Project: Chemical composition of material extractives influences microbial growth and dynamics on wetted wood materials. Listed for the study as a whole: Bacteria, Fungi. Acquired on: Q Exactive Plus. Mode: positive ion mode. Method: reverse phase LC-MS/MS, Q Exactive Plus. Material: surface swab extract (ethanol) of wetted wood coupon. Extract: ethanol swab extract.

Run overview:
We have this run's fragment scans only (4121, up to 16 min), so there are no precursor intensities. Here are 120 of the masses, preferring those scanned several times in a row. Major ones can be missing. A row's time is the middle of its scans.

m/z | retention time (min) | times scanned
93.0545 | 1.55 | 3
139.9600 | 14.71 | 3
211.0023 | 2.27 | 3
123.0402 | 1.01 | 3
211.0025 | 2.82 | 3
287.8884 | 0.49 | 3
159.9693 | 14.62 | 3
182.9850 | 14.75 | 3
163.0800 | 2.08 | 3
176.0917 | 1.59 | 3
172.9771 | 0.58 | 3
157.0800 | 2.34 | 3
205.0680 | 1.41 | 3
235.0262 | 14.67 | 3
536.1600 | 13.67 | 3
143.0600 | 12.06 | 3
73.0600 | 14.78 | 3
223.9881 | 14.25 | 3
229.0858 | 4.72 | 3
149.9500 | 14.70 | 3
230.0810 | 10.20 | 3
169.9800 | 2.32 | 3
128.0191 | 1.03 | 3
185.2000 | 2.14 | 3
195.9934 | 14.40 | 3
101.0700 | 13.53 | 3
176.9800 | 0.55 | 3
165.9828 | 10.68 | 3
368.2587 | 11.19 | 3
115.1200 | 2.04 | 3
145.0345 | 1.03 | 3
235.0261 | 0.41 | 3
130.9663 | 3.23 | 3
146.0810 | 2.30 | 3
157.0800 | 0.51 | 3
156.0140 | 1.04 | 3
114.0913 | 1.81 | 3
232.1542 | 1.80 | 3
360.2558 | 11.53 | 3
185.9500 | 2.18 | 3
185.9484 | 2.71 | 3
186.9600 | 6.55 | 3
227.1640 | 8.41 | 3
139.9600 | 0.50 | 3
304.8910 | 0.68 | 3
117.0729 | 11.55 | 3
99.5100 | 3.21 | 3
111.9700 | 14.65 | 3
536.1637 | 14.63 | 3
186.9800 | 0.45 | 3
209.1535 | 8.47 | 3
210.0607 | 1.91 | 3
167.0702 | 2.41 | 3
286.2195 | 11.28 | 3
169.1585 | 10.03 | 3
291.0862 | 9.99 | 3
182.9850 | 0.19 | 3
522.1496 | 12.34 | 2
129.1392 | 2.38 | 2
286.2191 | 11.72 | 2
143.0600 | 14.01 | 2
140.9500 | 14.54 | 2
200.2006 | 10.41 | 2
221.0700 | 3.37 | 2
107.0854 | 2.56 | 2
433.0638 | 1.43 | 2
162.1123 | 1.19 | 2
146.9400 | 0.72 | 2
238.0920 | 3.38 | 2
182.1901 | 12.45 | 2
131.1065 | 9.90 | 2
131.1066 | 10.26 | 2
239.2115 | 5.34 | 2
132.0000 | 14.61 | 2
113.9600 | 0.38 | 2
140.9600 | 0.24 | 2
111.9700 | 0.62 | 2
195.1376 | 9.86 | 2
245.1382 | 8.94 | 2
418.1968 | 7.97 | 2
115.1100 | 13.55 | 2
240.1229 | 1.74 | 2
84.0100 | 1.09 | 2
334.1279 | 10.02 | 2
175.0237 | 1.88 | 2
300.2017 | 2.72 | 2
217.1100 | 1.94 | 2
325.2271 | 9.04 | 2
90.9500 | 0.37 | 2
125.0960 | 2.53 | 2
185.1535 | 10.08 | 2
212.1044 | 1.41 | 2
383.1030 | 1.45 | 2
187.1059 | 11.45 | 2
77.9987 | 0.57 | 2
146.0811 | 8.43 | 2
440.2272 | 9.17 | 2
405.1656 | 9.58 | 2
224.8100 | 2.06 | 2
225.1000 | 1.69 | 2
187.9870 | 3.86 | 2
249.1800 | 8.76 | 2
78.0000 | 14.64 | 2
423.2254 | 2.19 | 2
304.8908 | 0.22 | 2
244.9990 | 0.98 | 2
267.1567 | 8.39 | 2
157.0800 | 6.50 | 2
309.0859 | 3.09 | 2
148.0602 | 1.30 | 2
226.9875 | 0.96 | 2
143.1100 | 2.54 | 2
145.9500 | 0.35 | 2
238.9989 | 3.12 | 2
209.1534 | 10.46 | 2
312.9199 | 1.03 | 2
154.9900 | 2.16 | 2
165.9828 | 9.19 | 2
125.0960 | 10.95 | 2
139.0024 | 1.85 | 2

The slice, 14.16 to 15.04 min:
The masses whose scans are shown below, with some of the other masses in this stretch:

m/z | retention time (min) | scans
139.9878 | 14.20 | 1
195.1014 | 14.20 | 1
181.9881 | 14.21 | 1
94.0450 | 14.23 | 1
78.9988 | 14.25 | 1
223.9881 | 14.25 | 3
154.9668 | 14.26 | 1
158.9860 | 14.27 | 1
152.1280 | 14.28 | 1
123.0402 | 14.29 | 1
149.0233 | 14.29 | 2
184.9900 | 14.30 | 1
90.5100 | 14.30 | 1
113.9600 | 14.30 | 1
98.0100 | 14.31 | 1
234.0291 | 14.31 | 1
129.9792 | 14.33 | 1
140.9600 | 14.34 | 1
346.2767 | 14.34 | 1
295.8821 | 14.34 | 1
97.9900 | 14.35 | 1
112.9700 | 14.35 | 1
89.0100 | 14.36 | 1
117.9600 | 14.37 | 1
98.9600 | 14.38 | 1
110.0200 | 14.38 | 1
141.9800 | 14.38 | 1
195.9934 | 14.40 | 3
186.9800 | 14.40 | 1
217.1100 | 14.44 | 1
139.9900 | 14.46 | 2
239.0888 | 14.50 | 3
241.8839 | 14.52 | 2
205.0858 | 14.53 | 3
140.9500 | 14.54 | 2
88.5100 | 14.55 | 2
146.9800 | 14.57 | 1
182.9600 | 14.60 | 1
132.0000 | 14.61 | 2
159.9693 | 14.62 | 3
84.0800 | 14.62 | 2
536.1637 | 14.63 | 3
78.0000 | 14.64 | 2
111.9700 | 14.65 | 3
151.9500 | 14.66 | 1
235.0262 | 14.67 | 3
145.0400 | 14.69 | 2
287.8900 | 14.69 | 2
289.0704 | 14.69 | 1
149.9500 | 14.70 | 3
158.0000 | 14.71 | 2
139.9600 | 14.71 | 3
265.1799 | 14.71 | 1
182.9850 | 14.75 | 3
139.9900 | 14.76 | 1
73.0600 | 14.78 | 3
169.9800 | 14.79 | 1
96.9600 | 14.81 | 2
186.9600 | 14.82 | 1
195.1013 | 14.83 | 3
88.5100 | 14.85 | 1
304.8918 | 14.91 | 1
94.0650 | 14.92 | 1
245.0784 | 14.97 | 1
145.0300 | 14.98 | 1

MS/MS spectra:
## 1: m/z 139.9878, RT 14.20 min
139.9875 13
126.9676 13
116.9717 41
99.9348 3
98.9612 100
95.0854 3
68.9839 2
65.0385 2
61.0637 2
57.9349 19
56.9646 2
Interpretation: Likely inorganic or metal-containing ion. (p = 0.80)

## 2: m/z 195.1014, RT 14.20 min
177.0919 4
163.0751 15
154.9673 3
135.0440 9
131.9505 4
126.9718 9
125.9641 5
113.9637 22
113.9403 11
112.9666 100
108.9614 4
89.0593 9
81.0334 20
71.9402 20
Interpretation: Tentative composition C11H15O3+. Much of the strong signal is not assigned to this ion.

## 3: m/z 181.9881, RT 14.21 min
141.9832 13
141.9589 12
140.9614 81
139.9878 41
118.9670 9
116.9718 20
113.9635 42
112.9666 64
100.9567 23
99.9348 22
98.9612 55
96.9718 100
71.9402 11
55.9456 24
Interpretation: Likely inorganic or metal-containing ion. (p = 0.80)

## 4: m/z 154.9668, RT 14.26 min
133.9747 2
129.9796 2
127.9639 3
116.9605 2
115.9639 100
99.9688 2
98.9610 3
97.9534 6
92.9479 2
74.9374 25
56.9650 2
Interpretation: Likely inorganic or metal-containing ion. (p = 0.80)

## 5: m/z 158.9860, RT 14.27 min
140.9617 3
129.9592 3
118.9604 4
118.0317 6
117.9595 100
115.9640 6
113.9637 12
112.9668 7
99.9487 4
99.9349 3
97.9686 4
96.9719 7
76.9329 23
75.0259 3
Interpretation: Likely inorganic or metal-containing ion. (p = 0.80)

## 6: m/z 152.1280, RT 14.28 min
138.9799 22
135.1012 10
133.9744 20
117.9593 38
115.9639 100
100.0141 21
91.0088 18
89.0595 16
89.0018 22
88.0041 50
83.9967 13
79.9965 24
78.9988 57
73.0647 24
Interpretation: The ion is C6H18NO3+. Much of the strong signal is not assigned to this ion.

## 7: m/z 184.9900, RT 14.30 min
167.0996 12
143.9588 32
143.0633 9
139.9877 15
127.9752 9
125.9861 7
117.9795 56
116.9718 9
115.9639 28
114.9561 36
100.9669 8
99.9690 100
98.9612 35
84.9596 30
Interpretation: Likely inorganic or metal-containing ion. (p = 0.80)

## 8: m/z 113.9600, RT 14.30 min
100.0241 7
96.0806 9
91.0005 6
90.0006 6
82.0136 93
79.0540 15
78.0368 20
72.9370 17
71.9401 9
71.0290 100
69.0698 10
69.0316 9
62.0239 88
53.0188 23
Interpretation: Likely inorganic or metal-containing ion. This scan alone may not settle the call. (p = 0.60)

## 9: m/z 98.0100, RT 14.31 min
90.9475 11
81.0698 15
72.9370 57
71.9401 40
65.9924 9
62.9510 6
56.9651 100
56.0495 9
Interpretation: Likely inorganic or metal-containing ion. (p = 0.80)

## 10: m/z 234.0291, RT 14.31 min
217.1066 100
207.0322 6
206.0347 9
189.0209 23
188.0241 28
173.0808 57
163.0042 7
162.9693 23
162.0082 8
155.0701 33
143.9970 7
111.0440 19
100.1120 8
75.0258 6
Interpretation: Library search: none. No confident formula. Mass differences fit CH2O2 to 188.0241.

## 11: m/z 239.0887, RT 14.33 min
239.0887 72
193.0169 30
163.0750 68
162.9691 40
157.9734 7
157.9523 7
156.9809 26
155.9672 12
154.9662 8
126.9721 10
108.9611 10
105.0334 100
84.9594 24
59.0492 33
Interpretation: Tentatively Lactone G (AA-DEG), O=C1CCCCC(=O)OCCOCCO1 (C10H16O5, [M+Na]+). This ion alone may not settle the call. (p = 0.58).
Fragment ions:
- 59.0492 C3H7O+
- 105.0334 C7H5O+
- 163.0750 C10H11O2+
- 239.0887 C10H16NaO5+ precursor

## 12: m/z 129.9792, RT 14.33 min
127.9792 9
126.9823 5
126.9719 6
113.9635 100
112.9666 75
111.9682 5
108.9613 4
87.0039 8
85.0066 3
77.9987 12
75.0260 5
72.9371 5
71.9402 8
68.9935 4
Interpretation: Likely inorganic or metal-containing ion. (p = 0.80)

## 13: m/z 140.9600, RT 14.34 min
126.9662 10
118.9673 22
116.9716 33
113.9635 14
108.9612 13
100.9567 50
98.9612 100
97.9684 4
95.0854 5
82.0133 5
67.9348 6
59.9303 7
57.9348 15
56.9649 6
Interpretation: Likely inorganic or metal-containing ion. (p = 0.80)

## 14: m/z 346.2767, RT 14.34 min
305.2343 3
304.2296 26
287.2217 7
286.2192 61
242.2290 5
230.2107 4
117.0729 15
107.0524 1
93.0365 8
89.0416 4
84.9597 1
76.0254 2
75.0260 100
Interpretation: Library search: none. Formula candidates: C19H40NO2S+ 0.36. Mass differences fit C3H6 to 304.2296.

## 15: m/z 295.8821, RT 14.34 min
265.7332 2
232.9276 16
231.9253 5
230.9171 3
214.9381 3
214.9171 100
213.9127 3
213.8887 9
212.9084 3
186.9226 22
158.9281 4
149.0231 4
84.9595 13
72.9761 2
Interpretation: Likely inorganic or metal-containing ion. (p = 0.80)

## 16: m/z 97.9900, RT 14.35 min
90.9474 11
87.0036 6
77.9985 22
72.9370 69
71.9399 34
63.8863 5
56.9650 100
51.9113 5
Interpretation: Likely inorganic or metal-containing ion. This scan alone may not settle the call. (p = 0.77)

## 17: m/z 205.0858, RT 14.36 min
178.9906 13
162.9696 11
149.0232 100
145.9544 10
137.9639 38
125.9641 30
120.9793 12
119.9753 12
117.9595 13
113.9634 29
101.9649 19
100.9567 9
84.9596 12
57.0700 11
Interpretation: Tentatively Monobutyl phthalate, CCCCOC(=O)c1ccccc1C(=O)O (C12H14O4, [M+H-H2O]+). Much of the strong signal is not assigned to this ion.

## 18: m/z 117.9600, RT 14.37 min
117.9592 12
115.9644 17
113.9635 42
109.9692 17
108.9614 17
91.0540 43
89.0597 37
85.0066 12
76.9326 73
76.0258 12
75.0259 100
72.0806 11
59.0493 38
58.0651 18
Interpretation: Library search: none. No confident formula.

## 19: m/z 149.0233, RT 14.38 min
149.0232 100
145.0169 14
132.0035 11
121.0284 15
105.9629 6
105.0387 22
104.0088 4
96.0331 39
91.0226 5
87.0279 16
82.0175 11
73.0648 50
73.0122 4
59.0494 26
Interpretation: Tentative composition C8H5O3+. This scan alone may not settle the call. Much of the strong signal is not assigned to this ion.

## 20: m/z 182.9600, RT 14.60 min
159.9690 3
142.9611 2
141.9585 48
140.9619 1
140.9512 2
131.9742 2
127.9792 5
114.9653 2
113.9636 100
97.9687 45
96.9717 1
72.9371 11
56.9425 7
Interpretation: Likely inorganic or metal-containing ion. (p = 0.80)

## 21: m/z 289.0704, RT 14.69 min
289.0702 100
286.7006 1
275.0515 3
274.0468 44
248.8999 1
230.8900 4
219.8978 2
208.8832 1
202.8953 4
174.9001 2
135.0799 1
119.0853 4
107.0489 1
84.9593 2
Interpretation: Ion C15H13O6+, likely [M+H]+ of C15H12O6; structure open. (p = 0.98) Class: Benzopyrans.

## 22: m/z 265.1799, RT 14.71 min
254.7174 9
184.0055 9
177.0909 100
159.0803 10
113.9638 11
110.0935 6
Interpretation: Tentative composition C16H25O3+. (p = 0.68).
Fragment ions:
- 177.0909 C11H13O2+

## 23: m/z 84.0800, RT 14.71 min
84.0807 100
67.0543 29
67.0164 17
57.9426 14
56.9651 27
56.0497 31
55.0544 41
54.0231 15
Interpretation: The ion is C5H10N+. (p = 1.00).
Fragment ions:
- 55.0544 C4H7+
- 56.0497 C3H6N+
- 67.0543 C5H7+
- 84.0807 C5H10N+ precursor

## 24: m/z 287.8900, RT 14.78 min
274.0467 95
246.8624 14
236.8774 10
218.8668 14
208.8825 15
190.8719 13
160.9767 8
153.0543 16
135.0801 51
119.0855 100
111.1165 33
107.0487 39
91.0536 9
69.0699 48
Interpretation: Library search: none. No confident formula. By mass alone: 69.0699 C5H9+.

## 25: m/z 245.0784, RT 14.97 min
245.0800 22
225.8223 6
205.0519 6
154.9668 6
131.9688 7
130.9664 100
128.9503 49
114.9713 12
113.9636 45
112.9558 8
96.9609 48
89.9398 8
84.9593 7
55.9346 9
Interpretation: Tentative composition C14H13O4+. This scan alone may not settle the call. Much of the strong signal is not assigned to this ion.

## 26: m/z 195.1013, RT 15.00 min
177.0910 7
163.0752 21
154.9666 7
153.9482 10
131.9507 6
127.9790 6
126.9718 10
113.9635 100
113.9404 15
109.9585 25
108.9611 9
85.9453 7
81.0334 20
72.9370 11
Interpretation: Ion C11H15O3+, likely [M+H]+ of C11H14O3; structure open. Much of the strong signal is not assigned to this ion.

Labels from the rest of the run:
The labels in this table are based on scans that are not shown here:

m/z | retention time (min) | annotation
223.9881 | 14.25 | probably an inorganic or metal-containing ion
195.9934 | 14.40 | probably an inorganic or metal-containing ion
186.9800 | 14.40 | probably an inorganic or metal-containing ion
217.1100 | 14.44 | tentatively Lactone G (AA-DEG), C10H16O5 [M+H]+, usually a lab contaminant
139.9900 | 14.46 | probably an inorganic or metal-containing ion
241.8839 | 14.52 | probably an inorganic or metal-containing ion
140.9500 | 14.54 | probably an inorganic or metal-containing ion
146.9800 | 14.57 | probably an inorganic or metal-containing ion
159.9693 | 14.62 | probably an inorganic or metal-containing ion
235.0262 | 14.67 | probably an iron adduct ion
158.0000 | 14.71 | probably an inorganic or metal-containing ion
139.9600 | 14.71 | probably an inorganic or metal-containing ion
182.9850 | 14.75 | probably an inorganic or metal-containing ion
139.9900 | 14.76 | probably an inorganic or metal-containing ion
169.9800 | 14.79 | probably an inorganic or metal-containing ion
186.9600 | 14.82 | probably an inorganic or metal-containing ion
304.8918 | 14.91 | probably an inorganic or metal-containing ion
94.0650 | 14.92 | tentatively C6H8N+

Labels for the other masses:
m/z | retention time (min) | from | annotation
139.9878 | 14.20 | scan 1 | probably an inorganic or metal-containing ion
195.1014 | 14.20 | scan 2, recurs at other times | tentatively C11H15O3+ (the spectrum may be mixed) (perhaps background, or a peak's tail)
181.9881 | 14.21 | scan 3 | probably an inorganic or metal-containing ion
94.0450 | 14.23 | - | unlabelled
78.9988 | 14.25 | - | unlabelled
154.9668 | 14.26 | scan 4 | probably an inorganic or metal-containing ion
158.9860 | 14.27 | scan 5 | probably an inorganic or metal-containing ion
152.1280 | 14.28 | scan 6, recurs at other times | probably C6H18NO3+ (the spectrum may be mixed) (perhaps background, or a peak's tail)
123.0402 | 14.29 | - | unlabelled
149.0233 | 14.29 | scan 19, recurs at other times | tentatively C8H5O3+ (the spectrum may be mixed) (perhaps background, or a peak's tail)
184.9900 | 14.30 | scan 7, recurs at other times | probably an inorganic or metal-containing ion (perhaps background, or a peak's tail)
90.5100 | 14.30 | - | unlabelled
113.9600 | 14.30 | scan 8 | probably an inorganic or metal-containing ion
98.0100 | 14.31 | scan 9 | probably an inorganic or metal-containing ion
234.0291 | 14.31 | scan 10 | unlabelled
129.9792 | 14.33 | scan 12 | probably an inorganic or metal-containing ion
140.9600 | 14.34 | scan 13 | probably an inorganic or metal-containing ion
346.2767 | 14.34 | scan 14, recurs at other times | unlabelled (perhaps background, or a peak's tail)
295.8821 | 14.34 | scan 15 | probably an inorganic or metal-containing ion
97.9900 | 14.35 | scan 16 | probably an inorganic or metal-containing ion
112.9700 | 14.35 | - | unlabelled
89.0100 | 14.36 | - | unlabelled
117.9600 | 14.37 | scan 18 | unlabelled
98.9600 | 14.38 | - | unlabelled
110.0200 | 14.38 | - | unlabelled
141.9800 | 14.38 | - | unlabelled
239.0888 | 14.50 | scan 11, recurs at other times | tentatively Lactone G (AA-DEG), C10H16O5 [M+Na]+, usually a lab contaminant (perhaps background, or a peak's tail)
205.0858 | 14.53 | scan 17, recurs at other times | tentatively Monobutyl phthalate, C12H14O4 [M+H-H2O]+ (the spectrum may be mixed), usually a lab contaminant (perhaps background, or a peak's tail)
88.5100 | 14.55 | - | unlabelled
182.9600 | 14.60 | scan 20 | probably an inorganic or metal-containing ion
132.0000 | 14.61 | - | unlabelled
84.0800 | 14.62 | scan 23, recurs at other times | C5H10N+ (perhaps background, or a peak's tail)
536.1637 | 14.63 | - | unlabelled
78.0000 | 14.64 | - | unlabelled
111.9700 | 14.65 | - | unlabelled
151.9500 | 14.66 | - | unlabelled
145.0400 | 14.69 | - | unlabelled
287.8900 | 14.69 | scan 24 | unlabelled
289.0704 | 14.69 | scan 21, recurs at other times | probably C15H12O6 [M+H]+ (perhaps background, or a peak's tail)
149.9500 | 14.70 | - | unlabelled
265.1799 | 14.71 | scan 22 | tentatively C16H25O3+
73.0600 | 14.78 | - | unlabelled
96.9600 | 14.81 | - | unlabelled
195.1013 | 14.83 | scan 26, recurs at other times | probably C11H14O3 [M+H]+ (the spectrum may be mixed) (perhaps background, or a peak's tail)
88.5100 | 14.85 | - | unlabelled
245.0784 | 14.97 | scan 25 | tentatively C14H13O4+ (the spectrum may be mixed)
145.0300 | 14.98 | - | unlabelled